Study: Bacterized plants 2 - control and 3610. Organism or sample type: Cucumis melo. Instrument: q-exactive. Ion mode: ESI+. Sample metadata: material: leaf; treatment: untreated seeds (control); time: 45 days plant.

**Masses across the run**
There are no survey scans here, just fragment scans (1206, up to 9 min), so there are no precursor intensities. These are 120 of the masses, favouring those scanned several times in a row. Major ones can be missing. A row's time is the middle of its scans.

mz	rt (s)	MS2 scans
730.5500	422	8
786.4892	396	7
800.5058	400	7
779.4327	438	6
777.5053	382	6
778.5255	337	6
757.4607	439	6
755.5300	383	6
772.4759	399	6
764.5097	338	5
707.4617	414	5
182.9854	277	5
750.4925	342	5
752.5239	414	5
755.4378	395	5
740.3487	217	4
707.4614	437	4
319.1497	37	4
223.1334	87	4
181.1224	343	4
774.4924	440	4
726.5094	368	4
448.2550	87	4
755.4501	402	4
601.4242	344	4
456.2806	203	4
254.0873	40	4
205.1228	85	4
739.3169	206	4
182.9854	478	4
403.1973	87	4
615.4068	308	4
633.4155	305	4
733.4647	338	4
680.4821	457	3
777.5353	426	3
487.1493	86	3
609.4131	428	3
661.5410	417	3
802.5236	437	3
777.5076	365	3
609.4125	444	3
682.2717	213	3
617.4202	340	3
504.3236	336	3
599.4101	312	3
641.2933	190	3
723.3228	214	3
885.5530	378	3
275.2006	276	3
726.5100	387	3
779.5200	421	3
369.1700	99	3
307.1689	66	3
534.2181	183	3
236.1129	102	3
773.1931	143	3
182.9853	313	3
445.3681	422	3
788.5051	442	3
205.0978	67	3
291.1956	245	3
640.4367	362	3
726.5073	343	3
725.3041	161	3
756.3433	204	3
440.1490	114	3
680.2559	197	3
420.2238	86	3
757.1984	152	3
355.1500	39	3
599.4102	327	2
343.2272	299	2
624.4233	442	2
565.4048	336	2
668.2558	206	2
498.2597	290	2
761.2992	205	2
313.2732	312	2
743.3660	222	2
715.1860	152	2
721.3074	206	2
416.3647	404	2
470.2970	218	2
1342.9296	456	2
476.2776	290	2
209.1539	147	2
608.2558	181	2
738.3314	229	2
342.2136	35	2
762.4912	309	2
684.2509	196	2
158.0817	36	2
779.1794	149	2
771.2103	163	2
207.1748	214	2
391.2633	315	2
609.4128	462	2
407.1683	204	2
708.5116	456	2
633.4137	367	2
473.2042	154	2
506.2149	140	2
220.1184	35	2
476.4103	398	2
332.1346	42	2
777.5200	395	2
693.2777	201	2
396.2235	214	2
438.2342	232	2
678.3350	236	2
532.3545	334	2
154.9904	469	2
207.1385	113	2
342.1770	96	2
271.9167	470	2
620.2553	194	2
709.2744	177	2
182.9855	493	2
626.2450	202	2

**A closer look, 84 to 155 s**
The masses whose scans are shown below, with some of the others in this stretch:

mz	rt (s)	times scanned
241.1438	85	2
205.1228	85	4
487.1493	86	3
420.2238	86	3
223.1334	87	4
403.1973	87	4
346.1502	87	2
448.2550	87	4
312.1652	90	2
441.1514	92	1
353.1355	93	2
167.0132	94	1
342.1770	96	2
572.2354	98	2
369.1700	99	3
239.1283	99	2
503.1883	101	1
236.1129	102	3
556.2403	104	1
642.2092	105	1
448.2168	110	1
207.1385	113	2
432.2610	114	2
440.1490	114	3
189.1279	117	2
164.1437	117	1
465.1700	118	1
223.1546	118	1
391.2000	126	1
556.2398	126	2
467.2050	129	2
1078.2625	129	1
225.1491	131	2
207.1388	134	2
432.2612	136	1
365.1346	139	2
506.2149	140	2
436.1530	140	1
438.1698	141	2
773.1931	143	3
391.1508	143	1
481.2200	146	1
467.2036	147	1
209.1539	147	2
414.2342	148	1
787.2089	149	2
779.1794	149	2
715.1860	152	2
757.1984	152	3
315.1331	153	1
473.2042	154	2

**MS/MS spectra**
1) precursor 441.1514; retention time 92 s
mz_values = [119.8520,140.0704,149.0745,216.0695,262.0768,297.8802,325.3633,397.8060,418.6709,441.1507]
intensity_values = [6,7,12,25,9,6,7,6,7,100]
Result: Best ion formula, uncertain: C19H30KO9+. Another ion of the same compound would help confirm this.

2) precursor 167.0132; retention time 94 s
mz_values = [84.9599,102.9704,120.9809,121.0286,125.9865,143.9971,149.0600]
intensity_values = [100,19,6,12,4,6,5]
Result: Reads as inorganic or metal-containing ion. (p = 0.80)

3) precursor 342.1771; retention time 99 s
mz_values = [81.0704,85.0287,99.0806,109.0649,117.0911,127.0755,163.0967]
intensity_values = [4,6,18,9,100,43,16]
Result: C13H28NO9+; most likely C13H24O9 as [M+NH4]+. No structure assigned. (p = 0.99). Class: Fatty Acyls.
Peak formulas, by exact mass:
85.0287: C4H5O2+
99.0806: C6H11O+
109.0649: C7H9O+
117.0911: C6H13O2+
127.0755: C7H11O2+
163.0967: C7H15O4+ (loss of C6H13NO5)

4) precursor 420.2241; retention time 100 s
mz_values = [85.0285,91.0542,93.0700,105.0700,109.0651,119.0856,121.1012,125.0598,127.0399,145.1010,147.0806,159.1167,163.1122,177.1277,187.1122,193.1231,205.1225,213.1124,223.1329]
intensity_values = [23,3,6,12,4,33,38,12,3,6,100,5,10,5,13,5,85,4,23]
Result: C19H34NO9+; most likely C19H30O9 as [M+NH4]+. No structure assigned. (p = 0.81).
Peak formulas, by exact mass:
85.0285: C4H5O2+
93.0700: C7H9+
105.0700: C8H9+
109.0651: C7H9O+
119.0856: C9H11+
121.1012: C9H13+
125.0598: C7H9O2+
145.1010: C11H13+
147.0806: C10H11O+
159.1167: C12H15+
163.1122: C11H15O+
177.1277: C12H17O+
187.1122: C13H15O+
193.1231: C12H17O2+
205.1225: C13H17O2+
223.1329: C13H19O3+ (loss of C6H15NO6)

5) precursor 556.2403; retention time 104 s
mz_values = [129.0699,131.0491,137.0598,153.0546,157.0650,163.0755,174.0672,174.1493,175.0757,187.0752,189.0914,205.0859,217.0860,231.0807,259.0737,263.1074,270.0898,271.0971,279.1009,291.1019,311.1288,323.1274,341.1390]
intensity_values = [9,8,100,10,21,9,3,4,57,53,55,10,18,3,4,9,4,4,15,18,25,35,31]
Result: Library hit: OCC1C(c2ccc(OC3OC(CO)C(O)C(O)C3O)c(OC)c2)OCC1C(O)c1ccc(O)c(OC)c1; C26H34O12; [M+NH4]+. Regioisomers cannot be ruled out by MS2. Class: Lignan glycosides.
Peak formulas, by exact mass:
137.0598: C8H9O2+
153.0546: C8H9O3+
157.0650: C11H9O+
163.0755: C10H11O2+
175.0757: C11H11O2+
187.0752: C12H11O2+
189.0914: C12H13O2+
205.0859: C12H13O3+
217.0860: C13H13O3+
271.0971: C16H15O4+
279.1009: C18H15O3+
291.1019: C19H15O3+

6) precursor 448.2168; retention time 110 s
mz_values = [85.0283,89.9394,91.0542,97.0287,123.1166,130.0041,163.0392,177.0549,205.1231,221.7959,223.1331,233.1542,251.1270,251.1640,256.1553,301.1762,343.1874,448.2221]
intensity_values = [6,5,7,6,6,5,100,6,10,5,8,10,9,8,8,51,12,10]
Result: C20H34NO10+; most likely C20H30O10 as [M+NH4]+. No structure assigned. This scan alone may not settle the call. (p = 0.82).
Peak formulas, by exact mass:
85.0283: C4H5O2+
91.0542: C7H7+
97.0287: C5H5O2+
123.1166: C9H15+
163.0392: C9H7O3+
177.0549: C10H9O3+
205.1231: C13H17O2+
223.1331: C13H19O3+
233.1542: C15H21O2+
251.1270: C14H19O4+ (loss of C6H15NO6)
251.1640: C15H23O3+ (loss of C5H11NO7)
256.1553: C13H22NO4+ (loss of C7H12O6)
448.2221: precursor
Ranked candidates for C20H30O10 [M+NH4]+:
OCC1OC(OCC2OC(OCCCc3ccccc3)C(O)C(O)C2O)C(O)C1O (10%)
something else (90%)

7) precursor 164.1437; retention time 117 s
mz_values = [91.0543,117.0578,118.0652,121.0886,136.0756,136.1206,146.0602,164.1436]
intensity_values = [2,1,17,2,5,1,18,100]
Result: Best ion formula, uncertain: C11H18N+.

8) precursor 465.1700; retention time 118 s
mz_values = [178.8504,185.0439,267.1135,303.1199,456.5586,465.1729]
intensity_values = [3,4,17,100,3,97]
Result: Candidate ion formulas, none certain: C22H29N2O7S+, score 0.18.

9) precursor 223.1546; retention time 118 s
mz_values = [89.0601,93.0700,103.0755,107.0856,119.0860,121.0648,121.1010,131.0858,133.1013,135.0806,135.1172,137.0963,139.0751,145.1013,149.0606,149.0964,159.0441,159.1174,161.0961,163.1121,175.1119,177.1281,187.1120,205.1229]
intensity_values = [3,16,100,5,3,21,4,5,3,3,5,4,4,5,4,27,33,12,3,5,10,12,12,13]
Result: [M+H]+ of C10H22O5; probably Tetraglyme, COCCOCCOCCOCCOC or a near isomer. (p = 0.76).
Peak formulas, by exact mass:
93.0700: C7H9+
103.0755: C5H11O2+ (loss of C5H12O3)
107.0856: C8H11+
121.0648: C8H9O+
137.0963: C9H13O+
Ranked candidates for C10H22O5 [M+H]+:
Tetraglyme, COCCOCCOCCOCCOC (49%)
something else (51%)

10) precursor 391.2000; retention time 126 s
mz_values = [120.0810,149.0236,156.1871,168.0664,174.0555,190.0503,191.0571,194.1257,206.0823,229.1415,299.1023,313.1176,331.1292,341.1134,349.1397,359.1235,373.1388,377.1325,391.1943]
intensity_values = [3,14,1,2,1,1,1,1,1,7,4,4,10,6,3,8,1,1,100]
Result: Low-mass fragments fit 168.0664 C8H10NO3+, 120.0810 C8H10N+. Commonly read as 120.0810 (phenylalanine immonium), though other structures fit.

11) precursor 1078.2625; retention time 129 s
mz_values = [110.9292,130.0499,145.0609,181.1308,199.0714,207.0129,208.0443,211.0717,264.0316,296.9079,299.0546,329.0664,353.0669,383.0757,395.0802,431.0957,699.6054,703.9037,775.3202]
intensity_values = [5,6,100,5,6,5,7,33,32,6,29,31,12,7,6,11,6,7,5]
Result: Low-mass fragments fit 145.0609 C5H9N2O3+, 130.0499 C5H8NO3+.

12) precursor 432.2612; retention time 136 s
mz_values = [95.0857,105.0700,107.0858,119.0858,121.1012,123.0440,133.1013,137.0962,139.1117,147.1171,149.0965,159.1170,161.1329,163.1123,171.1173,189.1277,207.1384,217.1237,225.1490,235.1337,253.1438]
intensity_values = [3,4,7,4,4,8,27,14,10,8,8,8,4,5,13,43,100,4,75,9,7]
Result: Low-mass fragments fit 171.1173 C13H15+, 159.1170 C12H15+, 149.0965 C10H13O+, 147.1171 C11H15+, 137.0962 C9H13O+, 133.1013 C10H13+, 107.0858 C8H11+. Candidate ion formulas, none certain: C21H38NO8+, score 0.32.

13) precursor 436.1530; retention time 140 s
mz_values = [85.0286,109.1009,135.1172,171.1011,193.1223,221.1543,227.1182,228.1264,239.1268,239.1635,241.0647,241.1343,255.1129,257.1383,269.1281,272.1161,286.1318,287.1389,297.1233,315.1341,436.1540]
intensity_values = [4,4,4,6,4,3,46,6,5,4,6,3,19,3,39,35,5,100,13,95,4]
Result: Candidate ion formulas, none certain: C20H26N3O6S+, score 0.17.

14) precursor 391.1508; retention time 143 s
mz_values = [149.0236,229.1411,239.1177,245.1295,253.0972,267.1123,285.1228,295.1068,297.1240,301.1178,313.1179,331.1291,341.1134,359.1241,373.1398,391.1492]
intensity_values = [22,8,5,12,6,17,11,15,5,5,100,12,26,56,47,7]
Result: C19H23N2O7+; most likely C19H22N2O7 as [M+H]+. No structure assigned. (p = 0.86).
Peak formulas, by exact mass:
149.0236: C8H5O3+
239.1177: C15H15N2O+ (loss of C4H8O6)
245.1295: C14H17N2O2+ (loss of C5H6O5)
253.0972: C15H13N2O2+ (loss of C4H10O5)
267.1123: C16H15N2O2+ (loss of C3H8O5)
285.1228: C16H17N2O3+ (loss of C3H6O4)
295.1068: C17H15N2O3+
297.1240: C17H17N2O3+ (loss of C2H6O4)
301.1178: C16H17N2O4+ (loss of C3H6O3)
313.1179: C17H17N2O4+ (loss of C2H6O3)
331.1291: C17H19N2O5+ (loss of C2H4O2)
341.1134: C18H17N2O5+
359.1241: C18H19N2O6+ (loss of CH4O)
373.1398: C19H21N2O6+ (loss of H2O)
391.1492: precursor
Ranked candidates for C19H22N2O7 [M+H]+:
Cc1c(C=O)[nH]c(Cc2[nH]c(C(=O)O)c(C)c2CCC(=O)O)c1CCC(=O)O (16%)
something else (84%)

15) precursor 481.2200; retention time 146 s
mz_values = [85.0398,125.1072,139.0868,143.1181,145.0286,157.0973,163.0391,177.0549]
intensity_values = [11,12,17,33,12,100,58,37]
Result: Low-mass fragments fit 157.0973 C7H13N2O2+, 143.1181 C7H15N2O+, 139.0868 C7H11N2O+, 125.1072 C7H13N2+, 85.0398 C3H5N2O+. Candidate ion formulas, none certain: C23H33N2O9+, score 0.09.

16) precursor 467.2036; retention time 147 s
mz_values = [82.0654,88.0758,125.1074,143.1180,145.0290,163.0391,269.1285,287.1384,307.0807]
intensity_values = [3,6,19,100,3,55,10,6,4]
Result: Best ion formula, uncertain: C22H31N2O9+. (p = 0.68).
Peak formulas, by exact mass:
88.0758: C4H10NO+
125.1074: C7H13N2+
143.1180: C7H15N2O+
163.0391: C9H7O3+
269.1285: C16H17N2O2+ (loss of C6H14O7)
287.1384: C16H19N2O3+ (loss of C6H12O6)

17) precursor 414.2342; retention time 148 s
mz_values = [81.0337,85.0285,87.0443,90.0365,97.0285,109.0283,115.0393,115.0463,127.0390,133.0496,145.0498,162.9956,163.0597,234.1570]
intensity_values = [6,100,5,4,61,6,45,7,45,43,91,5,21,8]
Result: Tentatively hexyl 6-O-pentopyranosylhexopyranoside, CCCCCCOC1OC(COC2OCC(O)C(O)C2O)C(O)C(O)C1O or a related isomer (C17H32O10, [M+NH4]+). (p = 0.53). Class: Fatty Acyls.
Peak formulas, by exact mass:
81.0337: C5H5O+
85.0285: C4H5O2+
87.0443: C4H7O2+
97.0285: C5H5O2+
109.0283: C6H5O2+
115.0393: C5H7O3+
127.0390: C6H7O3+
133.0496: C5H9O4+
145.0498: C6H9O4+
163.0597: C6H11O5+
Ranked candidates for C17H32O10 [M+NH4]+:
hexyl 6-O-pentopyranosylhexopyranoside, CCCCCCOC1OC(COC2OCC(O)C(O)C2O)C(O)C(O)C1O (42%)
1-Hexanol arabinosylglucoside, CCCCCCOC1OC(COC2OC(CO)C(O)C2O)C(O)C(O)C1O (9%)
something else (49%)

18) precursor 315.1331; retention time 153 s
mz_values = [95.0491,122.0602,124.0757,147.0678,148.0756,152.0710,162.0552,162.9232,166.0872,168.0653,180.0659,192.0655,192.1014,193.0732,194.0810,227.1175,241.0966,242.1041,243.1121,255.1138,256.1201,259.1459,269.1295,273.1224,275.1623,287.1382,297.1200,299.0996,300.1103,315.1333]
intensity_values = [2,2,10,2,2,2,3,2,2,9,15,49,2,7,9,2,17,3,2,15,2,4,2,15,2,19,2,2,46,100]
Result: Reads as metal adduct ion. (p = 0.64)

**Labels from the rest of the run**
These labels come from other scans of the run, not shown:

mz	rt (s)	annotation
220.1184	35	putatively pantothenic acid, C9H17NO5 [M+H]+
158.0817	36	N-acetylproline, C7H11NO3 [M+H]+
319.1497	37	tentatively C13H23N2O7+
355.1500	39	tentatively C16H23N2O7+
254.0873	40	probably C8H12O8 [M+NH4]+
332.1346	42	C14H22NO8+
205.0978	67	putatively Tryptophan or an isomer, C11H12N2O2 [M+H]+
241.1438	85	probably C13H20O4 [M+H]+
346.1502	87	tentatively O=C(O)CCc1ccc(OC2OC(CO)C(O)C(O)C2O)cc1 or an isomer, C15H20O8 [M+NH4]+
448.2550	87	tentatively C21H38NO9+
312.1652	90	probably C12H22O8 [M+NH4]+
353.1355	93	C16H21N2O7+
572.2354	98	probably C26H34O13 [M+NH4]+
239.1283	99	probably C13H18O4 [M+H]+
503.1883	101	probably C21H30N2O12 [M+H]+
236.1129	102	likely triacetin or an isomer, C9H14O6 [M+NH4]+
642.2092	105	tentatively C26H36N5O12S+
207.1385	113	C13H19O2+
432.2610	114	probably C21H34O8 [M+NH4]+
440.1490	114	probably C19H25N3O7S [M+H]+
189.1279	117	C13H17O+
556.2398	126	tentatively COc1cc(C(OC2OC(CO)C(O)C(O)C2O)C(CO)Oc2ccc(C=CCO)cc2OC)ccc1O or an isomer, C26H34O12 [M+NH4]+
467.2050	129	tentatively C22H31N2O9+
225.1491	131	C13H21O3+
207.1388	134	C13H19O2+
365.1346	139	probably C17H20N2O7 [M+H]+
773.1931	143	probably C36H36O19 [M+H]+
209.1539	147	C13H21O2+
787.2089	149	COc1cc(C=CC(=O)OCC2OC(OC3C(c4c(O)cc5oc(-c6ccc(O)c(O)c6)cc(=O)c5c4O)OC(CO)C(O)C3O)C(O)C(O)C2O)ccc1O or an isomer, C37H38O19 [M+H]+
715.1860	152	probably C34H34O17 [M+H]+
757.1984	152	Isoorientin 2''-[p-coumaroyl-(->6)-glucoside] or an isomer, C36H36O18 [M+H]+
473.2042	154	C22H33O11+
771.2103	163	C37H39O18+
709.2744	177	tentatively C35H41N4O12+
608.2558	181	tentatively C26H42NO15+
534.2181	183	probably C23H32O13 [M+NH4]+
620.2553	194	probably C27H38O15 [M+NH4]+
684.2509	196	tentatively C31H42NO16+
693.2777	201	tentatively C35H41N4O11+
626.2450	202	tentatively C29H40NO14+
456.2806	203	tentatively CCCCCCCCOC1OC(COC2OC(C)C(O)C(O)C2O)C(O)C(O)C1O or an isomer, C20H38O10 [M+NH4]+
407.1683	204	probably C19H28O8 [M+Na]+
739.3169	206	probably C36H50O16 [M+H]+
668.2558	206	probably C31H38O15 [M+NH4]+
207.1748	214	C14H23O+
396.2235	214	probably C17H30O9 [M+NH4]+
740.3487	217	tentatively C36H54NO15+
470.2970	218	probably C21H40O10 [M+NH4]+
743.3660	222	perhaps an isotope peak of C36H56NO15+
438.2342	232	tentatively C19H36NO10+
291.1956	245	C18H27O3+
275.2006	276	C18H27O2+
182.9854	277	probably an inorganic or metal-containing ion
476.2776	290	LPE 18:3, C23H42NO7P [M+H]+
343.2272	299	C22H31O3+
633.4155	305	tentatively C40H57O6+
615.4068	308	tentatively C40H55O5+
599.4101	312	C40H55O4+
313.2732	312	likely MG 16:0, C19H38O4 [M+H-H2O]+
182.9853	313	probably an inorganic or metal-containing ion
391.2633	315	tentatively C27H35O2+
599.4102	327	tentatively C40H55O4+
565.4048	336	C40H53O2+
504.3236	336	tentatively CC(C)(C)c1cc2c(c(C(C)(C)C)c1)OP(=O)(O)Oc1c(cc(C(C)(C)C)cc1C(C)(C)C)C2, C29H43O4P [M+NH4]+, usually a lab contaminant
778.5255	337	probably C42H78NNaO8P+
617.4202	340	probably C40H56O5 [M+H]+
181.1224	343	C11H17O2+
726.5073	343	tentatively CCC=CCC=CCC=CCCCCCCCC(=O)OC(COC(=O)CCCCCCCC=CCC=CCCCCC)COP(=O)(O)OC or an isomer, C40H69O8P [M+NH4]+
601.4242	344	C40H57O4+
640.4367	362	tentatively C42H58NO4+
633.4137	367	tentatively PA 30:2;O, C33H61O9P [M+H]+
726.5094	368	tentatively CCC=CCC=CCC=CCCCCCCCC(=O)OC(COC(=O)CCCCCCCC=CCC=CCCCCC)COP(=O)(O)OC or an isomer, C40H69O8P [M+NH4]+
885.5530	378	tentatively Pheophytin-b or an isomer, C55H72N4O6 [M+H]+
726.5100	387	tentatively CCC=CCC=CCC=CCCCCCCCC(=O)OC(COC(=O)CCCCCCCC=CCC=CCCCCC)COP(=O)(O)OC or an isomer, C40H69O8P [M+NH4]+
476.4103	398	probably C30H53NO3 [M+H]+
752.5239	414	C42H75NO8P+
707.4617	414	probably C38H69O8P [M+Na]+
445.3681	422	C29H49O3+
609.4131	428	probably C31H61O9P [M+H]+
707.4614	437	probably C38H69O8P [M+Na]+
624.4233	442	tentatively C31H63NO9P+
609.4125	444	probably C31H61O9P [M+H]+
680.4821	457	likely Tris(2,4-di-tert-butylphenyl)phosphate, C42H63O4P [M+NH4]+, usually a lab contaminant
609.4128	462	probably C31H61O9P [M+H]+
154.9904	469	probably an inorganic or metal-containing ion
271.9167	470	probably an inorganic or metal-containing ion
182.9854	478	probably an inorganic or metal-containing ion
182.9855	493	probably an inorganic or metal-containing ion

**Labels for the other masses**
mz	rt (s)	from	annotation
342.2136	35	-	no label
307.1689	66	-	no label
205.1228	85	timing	probably [M+H-2H2O]+ of the molecule that gives 241.1438 (C13H20O4)
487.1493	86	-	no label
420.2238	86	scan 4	probably C19H30O9 [M+NH4]+
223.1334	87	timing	probably [M+H-H2O]+ of the molecule that gives 241.1438 (C13H20O4)
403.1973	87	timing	probably [M+H]+ of the molecule that gives 420.2238 (C19H30O9)
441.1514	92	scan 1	tentatively C19H30KO9+
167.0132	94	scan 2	probably an inorganic or metal-containing ion
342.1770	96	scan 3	probably C13H24O9 [M+NH4]+
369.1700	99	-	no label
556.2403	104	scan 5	putatively COc1cc(C(O)C2COC(c3ccc(OC4OC(CO)C(O)C(O)C4O)c(OC)c3)C2CO)ccc1O or an isomer, C26H34O12 [M+NH4]+
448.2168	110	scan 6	probably C20H30O10 [M+NH4]+
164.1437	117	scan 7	tentatively C11H18N+
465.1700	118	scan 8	no label
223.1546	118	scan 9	likely Tetraglyme or an isomer, C10H22O5 [M+H]+, usually a lab contaminant
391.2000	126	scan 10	no label
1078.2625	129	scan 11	no label
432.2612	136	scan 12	no label
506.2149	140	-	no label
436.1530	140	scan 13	no label
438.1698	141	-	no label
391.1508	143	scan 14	probably C19H22N2O7 [M+H]+
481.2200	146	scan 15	no label
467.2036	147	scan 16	tentatively C22H31N2O9+
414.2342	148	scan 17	tentatively hexyl 6-O-pentopyranosylhexopyranoside or an isomer, C17H32O10 [M+NH4]+
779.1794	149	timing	probably [M+Na]+ of the molecule that gives 757.1984 (C36H36O18)
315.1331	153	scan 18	probably a metal adduct ion
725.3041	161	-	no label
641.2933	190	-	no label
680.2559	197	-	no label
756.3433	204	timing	probably [M+NH4]+ of the molecule that gives 739.3169 (C36H50O16)
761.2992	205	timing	probably [M+Na]+ of the molecule that gives 739.3169 (C36H50O16)
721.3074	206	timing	probably [M+H-H2O]+ of the molecule that gives 739.3169 (C36H50O16)
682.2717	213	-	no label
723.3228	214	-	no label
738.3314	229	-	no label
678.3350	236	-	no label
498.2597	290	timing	probably [M+Na]+ of the molecule that gives 476.2776 (LPE 18:3)
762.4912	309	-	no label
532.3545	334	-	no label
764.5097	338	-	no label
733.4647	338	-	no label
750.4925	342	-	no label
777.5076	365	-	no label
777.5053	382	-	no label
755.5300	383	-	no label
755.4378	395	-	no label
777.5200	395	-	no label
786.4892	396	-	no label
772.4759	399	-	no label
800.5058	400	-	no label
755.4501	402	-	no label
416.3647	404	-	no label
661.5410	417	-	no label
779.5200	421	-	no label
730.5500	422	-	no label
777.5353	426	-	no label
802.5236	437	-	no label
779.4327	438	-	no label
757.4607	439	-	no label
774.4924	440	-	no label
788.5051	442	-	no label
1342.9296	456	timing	probably [2M+NH4]+ of the molecule that gives 680.4821 (likely Tris(2,4-di-tert-butylphenyl)phosphate), usually a lab contaminant
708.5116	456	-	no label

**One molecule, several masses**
- At 85 s, 3 masses probably come from one molecule, C13H20O4: 241.1438 [M+H]+, 223.1334 [M+H-H2O]+ and 205.1228 [M+H-2H2O]+.
- At 86 s, 2 masses probably come from one molecule, C19H30O9: 420.2238 [M+NH4]+ and 403.1973 [M+H]+.
- At 152 s, 2 masses probably come from one molecule, Isoorientin 2''-[p-coumaroyl-(->6)-glucoside] or an isomer (C36H36O18): 757.1984 [M+H]+ and 779.1794 [M+Na]+.
- At 206 s, 4 masses probably come from one molecule, C36H50O16: 739.3169 [M+H]+, 761.2992 [M+Na]+, 756.3433 [M+NH4]+ and 721.3074 [M+H-H2O]+.
- At 290 s, 2 masses probably come from one molecule, LPE 18:3 (C23H42NO7P): 476.2776 [M+H]+ and 498.2597 [M+Na]+.
- At 457 s, 2 masses probably come from one molecule, likely Tris(2,4-di-tert-butylphenyl)phosphate (C42H63O4P), usually a lab contaminant: 680.4821 [M+NH4]+ and 1342.9296 [2M+NH4]+.